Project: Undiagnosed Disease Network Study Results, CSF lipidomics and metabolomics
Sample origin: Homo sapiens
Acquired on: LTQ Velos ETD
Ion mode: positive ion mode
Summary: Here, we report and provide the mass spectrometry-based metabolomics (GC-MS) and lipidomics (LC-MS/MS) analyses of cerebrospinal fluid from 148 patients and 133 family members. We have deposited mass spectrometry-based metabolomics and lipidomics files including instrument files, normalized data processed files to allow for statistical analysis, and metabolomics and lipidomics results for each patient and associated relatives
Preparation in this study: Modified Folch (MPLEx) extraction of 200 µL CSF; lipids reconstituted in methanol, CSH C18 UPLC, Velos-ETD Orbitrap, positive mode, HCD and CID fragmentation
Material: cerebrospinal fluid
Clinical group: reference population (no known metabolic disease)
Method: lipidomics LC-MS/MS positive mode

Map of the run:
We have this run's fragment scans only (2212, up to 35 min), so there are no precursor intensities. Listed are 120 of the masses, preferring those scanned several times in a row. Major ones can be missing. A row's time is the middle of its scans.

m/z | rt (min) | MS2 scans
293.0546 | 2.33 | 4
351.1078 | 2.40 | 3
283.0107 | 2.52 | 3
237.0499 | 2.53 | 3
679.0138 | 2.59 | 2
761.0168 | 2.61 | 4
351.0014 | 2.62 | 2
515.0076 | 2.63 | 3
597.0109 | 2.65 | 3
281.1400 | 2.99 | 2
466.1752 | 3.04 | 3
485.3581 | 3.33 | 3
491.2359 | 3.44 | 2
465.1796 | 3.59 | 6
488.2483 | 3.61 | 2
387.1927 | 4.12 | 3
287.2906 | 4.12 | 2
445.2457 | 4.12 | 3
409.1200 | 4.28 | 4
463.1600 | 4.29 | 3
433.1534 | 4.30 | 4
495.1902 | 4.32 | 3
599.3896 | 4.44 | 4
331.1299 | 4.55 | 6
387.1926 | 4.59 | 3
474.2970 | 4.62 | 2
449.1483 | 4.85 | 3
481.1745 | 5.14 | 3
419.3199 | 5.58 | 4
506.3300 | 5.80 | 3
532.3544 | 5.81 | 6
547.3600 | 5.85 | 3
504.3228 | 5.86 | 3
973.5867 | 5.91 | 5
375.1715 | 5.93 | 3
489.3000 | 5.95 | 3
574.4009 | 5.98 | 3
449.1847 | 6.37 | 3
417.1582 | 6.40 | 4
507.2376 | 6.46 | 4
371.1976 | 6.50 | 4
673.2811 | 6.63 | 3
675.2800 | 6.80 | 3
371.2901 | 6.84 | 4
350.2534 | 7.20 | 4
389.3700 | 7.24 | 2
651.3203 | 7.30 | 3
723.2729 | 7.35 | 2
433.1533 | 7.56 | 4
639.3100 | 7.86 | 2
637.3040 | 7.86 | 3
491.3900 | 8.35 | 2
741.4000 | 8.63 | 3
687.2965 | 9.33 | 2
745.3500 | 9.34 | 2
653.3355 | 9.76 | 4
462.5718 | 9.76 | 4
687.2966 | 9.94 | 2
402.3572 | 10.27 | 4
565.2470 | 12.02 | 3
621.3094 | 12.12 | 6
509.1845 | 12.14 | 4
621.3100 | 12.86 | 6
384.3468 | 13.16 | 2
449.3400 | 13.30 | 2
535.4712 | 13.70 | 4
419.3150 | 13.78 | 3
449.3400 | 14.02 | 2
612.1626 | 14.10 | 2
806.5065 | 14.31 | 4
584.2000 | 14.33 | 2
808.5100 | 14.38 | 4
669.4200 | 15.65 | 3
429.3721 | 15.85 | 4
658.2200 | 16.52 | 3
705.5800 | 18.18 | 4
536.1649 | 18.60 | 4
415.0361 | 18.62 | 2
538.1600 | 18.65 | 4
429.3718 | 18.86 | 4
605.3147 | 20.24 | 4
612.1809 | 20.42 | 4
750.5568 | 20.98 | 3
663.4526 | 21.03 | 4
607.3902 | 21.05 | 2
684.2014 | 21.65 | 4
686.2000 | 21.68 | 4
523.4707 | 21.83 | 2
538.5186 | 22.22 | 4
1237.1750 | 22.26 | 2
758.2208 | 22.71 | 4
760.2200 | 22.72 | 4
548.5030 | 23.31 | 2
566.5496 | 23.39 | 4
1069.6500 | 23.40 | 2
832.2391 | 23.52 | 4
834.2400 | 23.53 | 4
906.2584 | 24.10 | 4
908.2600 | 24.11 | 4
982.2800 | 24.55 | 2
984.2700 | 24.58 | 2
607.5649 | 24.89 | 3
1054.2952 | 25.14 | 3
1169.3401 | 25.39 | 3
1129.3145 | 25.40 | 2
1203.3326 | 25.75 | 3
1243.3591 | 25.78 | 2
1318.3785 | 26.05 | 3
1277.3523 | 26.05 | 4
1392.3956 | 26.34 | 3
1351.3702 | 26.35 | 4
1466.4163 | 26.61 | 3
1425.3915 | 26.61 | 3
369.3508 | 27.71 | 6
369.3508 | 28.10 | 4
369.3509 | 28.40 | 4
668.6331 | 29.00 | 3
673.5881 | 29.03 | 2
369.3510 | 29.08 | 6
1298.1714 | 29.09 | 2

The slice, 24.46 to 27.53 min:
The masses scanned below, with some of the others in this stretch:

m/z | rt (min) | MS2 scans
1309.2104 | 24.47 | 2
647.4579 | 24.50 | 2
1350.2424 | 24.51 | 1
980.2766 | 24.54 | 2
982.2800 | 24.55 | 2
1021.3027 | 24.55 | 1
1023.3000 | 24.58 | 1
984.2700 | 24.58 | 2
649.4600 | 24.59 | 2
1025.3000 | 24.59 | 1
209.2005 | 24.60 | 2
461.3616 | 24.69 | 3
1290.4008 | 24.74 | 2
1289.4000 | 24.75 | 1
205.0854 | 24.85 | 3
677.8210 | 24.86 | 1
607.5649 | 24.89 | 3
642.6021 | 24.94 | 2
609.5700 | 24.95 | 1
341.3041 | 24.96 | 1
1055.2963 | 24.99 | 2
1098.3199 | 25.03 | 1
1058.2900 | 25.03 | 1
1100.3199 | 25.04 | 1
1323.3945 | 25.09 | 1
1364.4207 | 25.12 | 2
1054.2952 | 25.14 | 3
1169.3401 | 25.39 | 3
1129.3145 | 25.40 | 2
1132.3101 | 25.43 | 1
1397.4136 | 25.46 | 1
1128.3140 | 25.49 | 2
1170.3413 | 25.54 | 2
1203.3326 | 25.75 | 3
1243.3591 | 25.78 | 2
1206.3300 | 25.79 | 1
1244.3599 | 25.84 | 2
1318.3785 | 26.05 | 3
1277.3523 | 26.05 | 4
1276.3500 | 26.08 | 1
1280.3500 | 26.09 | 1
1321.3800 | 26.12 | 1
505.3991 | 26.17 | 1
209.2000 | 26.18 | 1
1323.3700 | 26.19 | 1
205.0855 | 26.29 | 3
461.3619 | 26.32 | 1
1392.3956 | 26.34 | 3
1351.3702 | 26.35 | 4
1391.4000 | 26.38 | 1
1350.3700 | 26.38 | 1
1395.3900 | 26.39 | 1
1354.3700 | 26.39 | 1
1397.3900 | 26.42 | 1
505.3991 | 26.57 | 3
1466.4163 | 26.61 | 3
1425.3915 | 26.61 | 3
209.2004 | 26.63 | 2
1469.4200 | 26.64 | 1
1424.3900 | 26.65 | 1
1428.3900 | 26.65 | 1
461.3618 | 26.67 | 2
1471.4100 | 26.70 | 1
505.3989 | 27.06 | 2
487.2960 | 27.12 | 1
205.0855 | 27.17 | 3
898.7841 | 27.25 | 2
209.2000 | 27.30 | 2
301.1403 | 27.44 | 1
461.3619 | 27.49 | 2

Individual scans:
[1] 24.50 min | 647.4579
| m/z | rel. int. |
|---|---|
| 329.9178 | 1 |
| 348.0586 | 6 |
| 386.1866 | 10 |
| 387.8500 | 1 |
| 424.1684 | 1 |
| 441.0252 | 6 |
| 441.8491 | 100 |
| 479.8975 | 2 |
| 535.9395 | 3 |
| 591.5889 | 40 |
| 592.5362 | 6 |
Ion formula C42H64O3P+; adduct and structure open. This scan alone may not settle the call. Much of the strong signal is not assigned to this ion.

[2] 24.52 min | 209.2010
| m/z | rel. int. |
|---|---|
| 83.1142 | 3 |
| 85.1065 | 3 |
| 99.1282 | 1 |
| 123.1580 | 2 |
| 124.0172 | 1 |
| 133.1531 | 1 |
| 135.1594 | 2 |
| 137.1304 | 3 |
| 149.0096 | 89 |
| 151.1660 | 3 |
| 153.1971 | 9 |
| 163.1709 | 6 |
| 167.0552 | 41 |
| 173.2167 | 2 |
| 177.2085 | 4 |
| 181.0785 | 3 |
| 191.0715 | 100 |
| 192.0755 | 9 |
Tentative composition C13H25N2+. This scan alone may not settle the call. Much of the strong signal is not assigned to this ion.

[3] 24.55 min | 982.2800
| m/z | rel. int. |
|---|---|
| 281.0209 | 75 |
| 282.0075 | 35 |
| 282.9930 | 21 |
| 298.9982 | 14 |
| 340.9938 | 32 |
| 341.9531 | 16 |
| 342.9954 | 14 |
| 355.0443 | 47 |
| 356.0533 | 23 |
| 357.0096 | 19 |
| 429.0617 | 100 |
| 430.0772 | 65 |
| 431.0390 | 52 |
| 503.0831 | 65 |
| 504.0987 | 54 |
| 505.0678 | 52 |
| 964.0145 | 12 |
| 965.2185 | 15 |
Likely siloxane background ion. This scan alone may not settle the call.

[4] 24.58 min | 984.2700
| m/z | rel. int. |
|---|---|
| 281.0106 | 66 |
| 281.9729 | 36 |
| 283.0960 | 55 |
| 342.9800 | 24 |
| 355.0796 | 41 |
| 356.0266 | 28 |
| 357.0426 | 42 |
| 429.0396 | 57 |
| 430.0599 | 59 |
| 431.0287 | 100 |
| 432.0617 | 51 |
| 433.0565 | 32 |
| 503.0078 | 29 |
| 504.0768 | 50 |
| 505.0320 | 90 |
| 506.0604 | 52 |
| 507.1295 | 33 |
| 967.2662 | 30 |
Likely siloxane background ion. This scan alone may not settle the call.

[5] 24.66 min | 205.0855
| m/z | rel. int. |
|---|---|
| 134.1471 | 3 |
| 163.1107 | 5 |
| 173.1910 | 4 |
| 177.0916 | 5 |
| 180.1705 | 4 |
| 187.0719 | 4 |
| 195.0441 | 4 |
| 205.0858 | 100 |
Tentative composition C12H13O3+. This scan alone may not settle the call.

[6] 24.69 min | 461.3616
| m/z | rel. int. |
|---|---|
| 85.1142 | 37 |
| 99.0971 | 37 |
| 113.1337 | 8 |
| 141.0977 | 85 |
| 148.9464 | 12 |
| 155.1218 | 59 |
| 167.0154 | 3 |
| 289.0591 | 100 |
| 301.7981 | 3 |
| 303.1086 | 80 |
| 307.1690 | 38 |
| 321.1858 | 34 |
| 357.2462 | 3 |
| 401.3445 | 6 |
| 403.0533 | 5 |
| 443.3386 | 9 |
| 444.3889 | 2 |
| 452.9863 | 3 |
Ion formula C29H49O4+; adduct and structure open. This scan alone may not settle the call. Much of the strong signal is not assigned to this ion.

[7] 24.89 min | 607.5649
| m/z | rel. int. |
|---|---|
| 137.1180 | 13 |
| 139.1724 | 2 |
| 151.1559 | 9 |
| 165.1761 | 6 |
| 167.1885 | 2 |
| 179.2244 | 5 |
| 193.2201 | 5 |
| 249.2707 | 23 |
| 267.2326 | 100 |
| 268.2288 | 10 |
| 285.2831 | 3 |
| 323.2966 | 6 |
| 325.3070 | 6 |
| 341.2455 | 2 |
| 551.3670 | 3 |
Ion formula C39H75O4+; adduct and structure open. Class: Glycerolipids. This scan alone may not settle the call.
Peak formulas, by exact mass: 267.2326: C17H31O2+ | 323.2966: C21H39O2+

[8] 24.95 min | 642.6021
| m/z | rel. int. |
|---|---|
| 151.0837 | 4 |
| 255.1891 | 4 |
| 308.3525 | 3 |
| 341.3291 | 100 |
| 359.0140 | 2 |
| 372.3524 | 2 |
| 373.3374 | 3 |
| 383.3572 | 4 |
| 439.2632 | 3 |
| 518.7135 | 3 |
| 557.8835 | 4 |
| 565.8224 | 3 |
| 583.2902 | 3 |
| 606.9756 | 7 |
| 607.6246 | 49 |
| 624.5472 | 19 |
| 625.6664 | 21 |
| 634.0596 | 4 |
Ion formula C39H80NO5+; adduct and structure open. Class: Glycerolipids. This scan alone may not settle the call.

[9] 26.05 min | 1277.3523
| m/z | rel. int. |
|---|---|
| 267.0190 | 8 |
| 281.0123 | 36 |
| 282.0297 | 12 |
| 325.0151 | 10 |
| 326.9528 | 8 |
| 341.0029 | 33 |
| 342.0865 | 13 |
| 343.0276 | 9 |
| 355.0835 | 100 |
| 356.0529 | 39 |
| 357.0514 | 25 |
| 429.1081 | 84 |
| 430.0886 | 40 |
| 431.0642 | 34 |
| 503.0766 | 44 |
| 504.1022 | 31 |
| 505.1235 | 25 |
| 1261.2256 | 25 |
Likely siloxane background ion. This scan alone may not settle the call.

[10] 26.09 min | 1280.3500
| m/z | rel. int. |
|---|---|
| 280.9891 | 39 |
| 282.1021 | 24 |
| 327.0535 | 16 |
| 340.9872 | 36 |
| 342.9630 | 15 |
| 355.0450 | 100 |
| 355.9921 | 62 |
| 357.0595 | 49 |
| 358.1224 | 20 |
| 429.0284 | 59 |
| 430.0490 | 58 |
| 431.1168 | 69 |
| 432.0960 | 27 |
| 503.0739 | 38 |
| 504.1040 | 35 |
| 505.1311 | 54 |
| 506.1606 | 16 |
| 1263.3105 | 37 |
Likely siloxane background ion. This scan alone may not settle the call.

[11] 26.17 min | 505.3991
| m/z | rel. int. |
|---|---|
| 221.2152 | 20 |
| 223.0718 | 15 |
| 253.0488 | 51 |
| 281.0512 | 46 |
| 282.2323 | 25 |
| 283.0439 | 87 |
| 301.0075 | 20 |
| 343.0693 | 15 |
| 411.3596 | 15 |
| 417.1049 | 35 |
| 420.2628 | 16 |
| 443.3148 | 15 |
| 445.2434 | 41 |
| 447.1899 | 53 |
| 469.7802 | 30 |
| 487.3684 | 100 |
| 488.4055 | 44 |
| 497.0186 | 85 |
Likely siloxane background ion. This scan alone may not settle the call.

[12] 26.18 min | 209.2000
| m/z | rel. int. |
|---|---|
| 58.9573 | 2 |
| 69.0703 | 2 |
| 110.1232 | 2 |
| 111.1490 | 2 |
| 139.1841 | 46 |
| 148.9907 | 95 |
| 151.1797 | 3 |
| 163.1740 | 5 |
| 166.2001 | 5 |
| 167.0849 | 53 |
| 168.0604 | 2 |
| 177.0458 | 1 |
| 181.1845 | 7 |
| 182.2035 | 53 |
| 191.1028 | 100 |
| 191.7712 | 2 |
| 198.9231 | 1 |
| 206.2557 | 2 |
Ion formula C13H25N2+; adduct and structure open. This scan alone may not settle the call. Much of the strong signal is not assigned to this ion.

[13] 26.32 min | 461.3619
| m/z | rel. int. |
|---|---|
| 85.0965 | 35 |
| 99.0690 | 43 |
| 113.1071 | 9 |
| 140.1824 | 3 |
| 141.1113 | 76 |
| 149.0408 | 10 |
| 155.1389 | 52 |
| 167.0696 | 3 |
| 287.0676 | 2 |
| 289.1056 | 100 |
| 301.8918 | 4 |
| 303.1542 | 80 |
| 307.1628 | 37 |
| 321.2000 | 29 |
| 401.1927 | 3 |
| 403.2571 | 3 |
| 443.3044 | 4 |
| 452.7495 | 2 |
Ion formula C29H49O4+; adduct and structure open. This scan alone may not settle the call. Much of the strong signal is not assigned to this ion.

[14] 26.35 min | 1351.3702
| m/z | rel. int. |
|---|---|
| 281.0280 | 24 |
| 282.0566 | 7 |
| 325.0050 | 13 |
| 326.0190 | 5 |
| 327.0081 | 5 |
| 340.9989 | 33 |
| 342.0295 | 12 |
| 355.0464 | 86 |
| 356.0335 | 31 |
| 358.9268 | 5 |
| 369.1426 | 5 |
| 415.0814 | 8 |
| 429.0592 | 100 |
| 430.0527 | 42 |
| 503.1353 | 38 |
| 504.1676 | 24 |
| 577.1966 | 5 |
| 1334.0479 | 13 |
Likely siloxane background ion. This scan alone may not settle the call.

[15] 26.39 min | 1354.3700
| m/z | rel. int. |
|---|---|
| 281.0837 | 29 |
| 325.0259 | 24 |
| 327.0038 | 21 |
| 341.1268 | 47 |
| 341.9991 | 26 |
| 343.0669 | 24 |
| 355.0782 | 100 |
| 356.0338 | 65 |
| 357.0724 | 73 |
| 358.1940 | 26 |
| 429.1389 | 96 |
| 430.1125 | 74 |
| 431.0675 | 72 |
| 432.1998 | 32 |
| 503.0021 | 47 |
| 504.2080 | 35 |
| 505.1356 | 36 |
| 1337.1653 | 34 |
Likely siloxane background ion. This scan alone may not settle the call.

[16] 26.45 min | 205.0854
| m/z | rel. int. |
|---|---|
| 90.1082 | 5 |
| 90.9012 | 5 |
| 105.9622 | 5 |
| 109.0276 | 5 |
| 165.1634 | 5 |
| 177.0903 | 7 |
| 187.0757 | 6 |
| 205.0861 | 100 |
Tentative composition C12H13O3+.

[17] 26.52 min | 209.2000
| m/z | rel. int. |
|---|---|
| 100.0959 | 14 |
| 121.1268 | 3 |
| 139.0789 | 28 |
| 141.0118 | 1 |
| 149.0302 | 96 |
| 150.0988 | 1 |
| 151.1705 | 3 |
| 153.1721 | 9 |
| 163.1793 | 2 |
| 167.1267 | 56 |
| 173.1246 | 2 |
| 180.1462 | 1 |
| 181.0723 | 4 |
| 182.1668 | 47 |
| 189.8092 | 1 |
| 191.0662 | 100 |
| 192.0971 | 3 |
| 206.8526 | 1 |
Tentative composition C13H25N2+. This scan alone may not settle the call. Much of the strong signal is not assigned to this ion.

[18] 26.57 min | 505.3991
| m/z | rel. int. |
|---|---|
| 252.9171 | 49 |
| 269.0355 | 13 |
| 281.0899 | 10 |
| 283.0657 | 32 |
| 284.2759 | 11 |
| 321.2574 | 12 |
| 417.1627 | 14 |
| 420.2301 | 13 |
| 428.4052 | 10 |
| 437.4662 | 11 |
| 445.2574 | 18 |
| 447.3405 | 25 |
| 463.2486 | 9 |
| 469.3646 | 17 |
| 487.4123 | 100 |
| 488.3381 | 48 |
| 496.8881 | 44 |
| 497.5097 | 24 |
Tentative composition C30H53N2O4+. This scan alone may not settle the call. Much of the strong signal is not assigned to this ion.

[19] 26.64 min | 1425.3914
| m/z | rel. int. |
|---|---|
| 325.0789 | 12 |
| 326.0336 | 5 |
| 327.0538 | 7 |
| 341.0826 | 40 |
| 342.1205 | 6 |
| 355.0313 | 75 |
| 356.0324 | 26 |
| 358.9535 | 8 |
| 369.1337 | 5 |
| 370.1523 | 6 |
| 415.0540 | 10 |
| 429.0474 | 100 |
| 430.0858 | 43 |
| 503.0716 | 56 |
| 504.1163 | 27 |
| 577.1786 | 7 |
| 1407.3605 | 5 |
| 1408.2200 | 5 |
Likely siloxane background ion. This scan alone may not settle the call.

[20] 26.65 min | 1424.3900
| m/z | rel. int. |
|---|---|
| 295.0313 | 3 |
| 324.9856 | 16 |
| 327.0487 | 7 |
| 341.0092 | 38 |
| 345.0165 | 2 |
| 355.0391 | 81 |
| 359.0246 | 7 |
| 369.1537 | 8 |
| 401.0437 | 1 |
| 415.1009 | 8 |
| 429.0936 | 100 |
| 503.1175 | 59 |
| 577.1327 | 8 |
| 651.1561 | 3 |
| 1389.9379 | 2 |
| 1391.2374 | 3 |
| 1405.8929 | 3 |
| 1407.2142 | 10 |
Likely siloxane background ion. This scan alone may not settle the call.

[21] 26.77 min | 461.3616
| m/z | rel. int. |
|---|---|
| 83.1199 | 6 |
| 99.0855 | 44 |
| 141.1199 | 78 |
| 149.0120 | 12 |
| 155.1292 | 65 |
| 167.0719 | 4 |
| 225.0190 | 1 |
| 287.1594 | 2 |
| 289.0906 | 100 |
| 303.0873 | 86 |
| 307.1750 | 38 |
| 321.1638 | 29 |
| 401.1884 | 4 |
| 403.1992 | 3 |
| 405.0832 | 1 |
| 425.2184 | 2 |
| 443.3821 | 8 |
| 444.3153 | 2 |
Tentative composition C29H49O4+. This scan alone may not settle the call. Much of the strong signal is not assigned to this ion.

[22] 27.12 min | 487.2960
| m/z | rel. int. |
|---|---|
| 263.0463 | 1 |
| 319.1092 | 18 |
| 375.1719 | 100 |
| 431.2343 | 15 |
[M+H]+ of C29H43O4P; best candidate, uncertain: CC(C)(C)c1cc2c(c(C(C)(C)C)c1)OP(=O)(O)Oc1c(cc(C(C)(C)C)cc1C(C)(C)C)C2.
Ranked candidates for C29H43O4P [M+H]+: CC(C)(C)c1cc2c(c(C(C)(C)C)c1)OP(=O)(O)Oc1c(cc(C(C)(C)C)cc1C(C)(C)C)C2: 0.54 | CC(C)(C)c1ccc2c(C(C)(C)C)c1Cc1c(C(C)(C)C)ccc(c1C(C)(C)C)OP(=O)(O)O2: 0.04 | COP1(=O)Oc2c(cc(C(C)(C)C)cc2C(C)(C)C)-c2cc(C(C)(C)C)cc(C(C)(C)C)c2O1: 0.04 | CC(C)(C)c1cc2c(c(C(C)(C)C)c1)Cc1c(cc(C(C)(C)C)cc1C(C)(C)C)OP(=O)(O)O2: 0.04 | something else: 0.34
Peak formulas, by exact mass: 319.1092: C17H20O4P+ | 375.1719: C21H28O4P+ | 431.2343: C25H36O4P+ (loss of C4H8)

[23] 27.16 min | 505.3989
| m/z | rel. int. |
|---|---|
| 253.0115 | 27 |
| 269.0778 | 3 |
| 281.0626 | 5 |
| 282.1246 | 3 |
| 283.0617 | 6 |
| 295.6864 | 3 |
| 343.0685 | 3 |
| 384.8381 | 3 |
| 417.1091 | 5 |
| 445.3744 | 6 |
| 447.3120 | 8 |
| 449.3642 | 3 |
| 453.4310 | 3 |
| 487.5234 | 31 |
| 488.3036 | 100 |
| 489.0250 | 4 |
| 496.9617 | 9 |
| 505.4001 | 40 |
Tentative composition C30H53N2O4+. This scan alone may not settle the call. Much of the strong signal is not assigned to this ion.

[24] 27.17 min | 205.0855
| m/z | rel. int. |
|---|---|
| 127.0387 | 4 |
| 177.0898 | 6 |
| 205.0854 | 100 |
Tentative composition C12H13O3+. This scan alone may not settle the call.
Peak formulas, by exact mass: 127.0387: C6H7O3+ (loss of C6H6) | 177.0898: C11H13O2+ (loss of CO) | 205.0854: C12H13O3+ (precursor)

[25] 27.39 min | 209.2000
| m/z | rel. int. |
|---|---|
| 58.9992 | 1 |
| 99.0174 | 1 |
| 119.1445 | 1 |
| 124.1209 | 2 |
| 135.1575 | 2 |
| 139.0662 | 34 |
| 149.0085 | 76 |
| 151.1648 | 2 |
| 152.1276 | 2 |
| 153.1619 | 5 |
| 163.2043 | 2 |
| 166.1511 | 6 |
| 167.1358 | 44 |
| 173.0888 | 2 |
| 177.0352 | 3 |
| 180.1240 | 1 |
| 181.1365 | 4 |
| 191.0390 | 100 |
Ion formula C13H25N2+; adduct and structure open. This scan alone may not settle the call. Much of the strong signal is not assigned to this ion.

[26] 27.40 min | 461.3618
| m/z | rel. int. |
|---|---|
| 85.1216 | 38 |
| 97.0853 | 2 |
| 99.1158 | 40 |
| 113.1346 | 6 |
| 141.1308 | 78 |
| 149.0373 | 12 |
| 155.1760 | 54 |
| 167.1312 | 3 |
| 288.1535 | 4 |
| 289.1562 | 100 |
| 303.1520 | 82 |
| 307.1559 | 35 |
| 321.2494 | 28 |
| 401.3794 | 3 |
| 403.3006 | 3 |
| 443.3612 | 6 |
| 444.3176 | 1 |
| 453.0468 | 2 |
Ion formula C29H49O4+; adduct and structure open. This scan alone may not settle the call. Much of the strong signal is not assigned to this ion.

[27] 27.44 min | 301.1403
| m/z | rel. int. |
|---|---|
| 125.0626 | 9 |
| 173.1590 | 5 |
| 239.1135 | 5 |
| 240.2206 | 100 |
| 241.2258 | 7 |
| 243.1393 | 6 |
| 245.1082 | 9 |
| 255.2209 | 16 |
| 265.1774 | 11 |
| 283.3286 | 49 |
Tentative composition C16H22NaO4+. This scan alone may not settle the call.

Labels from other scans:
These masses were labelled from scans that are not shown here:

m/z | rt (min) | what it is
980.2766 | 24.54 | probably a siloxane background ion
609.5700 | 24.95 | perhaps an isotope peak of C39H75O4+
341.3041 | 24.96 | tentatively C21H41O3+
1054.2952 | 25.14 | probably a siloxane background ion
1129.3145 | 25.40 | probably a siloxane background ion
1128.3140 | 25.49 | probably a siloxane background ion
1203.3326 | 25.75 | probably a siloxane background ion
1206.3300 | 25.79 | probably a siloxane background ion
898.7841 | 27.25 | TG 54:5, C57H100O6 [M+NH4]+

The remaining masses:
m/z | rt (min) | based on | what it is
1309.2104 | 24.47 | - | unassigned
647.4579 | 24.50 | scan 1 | probably C42H64O3P+ (the spectrum may be mixed)
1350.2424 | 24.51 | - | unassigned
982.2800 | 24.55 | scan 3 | probably a siloxane background ion
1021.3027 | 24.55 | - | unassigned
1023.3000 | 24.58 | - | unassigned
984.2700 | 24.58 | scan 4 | probably a siloxane background ion
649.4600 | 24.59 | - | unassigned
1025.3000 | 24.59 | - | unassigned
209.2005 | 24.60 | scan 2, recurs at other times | tentatively C13H25N2+ (the spectrum may be mixed) (perhaps background, or a peak's tail)
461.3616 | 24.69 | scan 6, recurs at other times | probably C29H49O4+ (the spectrum may be mixed) (perhaps background, or a peak's tail)
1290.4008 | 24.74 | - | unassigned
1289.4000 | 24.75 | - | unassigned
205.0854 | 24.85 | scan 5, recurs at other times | tentatively C12H13O3+ (perhaps background, or a peak's tail)
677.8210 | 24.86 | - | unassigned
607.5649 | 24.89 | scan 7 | probably C39H75O4+
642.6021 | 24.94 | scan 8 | probably C39H80NO5+
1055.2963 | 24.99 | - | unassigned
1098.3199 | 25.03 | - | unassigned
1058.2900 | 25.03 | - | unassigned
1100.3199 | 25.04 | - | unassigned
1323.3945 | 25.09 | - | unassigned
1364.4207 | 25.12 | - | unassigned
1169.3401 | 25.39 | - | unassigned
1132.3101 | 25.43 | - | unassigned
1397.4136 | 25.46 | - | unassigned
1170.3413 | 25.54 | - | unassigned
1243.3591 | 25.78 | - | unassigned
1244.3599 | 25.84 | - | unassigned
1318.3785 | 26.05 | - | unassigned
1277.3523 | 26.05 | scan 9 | probably a siloxane background ion
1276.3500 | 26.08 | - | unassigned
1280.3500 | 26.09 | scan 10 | probably a siloxane background ion
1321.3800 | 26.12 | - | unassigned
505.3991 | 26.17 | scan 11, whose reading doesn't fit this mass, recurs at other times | unassigned (perhaps background, or a peak's tail)
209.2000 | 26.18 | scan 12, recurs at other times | probably C13H25N2+ (the spectrum may be mixed) (perhaps background, or a peak's tail)
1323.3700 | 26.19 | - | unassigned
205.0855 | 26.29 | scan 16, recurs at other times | tentatively C12H13O3+ (perhaps background, or a peak's tail)
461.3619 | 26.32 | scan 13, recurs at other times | probably C29H49O4+ (the spectrum may be mixed) (perhaps background, or a peak's tail)
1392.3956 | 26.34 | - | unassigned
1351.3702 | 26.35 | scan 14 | probably a siloxane background ion
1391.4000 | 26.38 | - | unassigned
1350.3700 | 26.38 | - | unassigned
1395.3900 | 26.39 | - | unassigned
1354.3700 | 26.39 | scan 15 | probably a siloxane background ion
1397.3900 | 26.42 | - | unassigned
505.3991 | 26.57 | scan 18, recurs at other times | tentatively C30H53N2O4+ (the spectrum may be mixed) (perhaps background, or a peak's tail)
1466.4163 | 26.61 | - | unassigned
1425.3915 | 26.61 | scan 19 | probably a siloxane background ion
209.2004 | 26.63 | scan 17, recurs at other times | tentatively C13H25N2+ (the spectrum may be mixed) (perhaps background, or a peak's tail)
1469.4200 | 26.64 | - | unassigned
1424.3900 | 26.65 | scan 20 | probably a siloxane background ion
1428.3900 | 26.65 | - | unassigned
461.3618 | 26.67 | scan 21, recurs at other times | tentatively C29H49O4+ (the spectrum may be mixed) (perhaps background, or a peak's tail)
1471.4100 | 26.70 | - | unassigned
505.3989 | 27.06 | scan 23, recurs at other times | tentatively C30H53N2O4+ (the spectrum may be mixed) (perhaps background, or a peak's tail)
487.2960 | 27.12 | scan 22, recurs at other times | tentatively CC(C)(C)c1cc2c(c(C(C)(C)C)c1)OP(=O)(O)Oc1c(cc(C(C)(C)C)cc1C(C)(C)C)C2, C29H43O4P [M+H]+, usually a lab contaminant (perhaps background, or a peak's tail)
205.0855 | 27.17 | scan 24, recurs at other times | tentatively C12H13O3+ (perhaps background, or a peak's tail)
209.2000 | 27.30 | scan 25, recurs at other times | probably C13H25N2+ (the spectrum may be mixed) (perhaps background, or a peak's tail)
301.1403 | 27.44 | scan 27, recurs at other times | tentatively C16H22NaO4+ (perhaps background, or a peak's tail)
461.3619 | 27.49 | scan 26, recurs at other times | probably C29H49O4+ (the spectrum may be mixed) (perhaps background, or a peak's tail)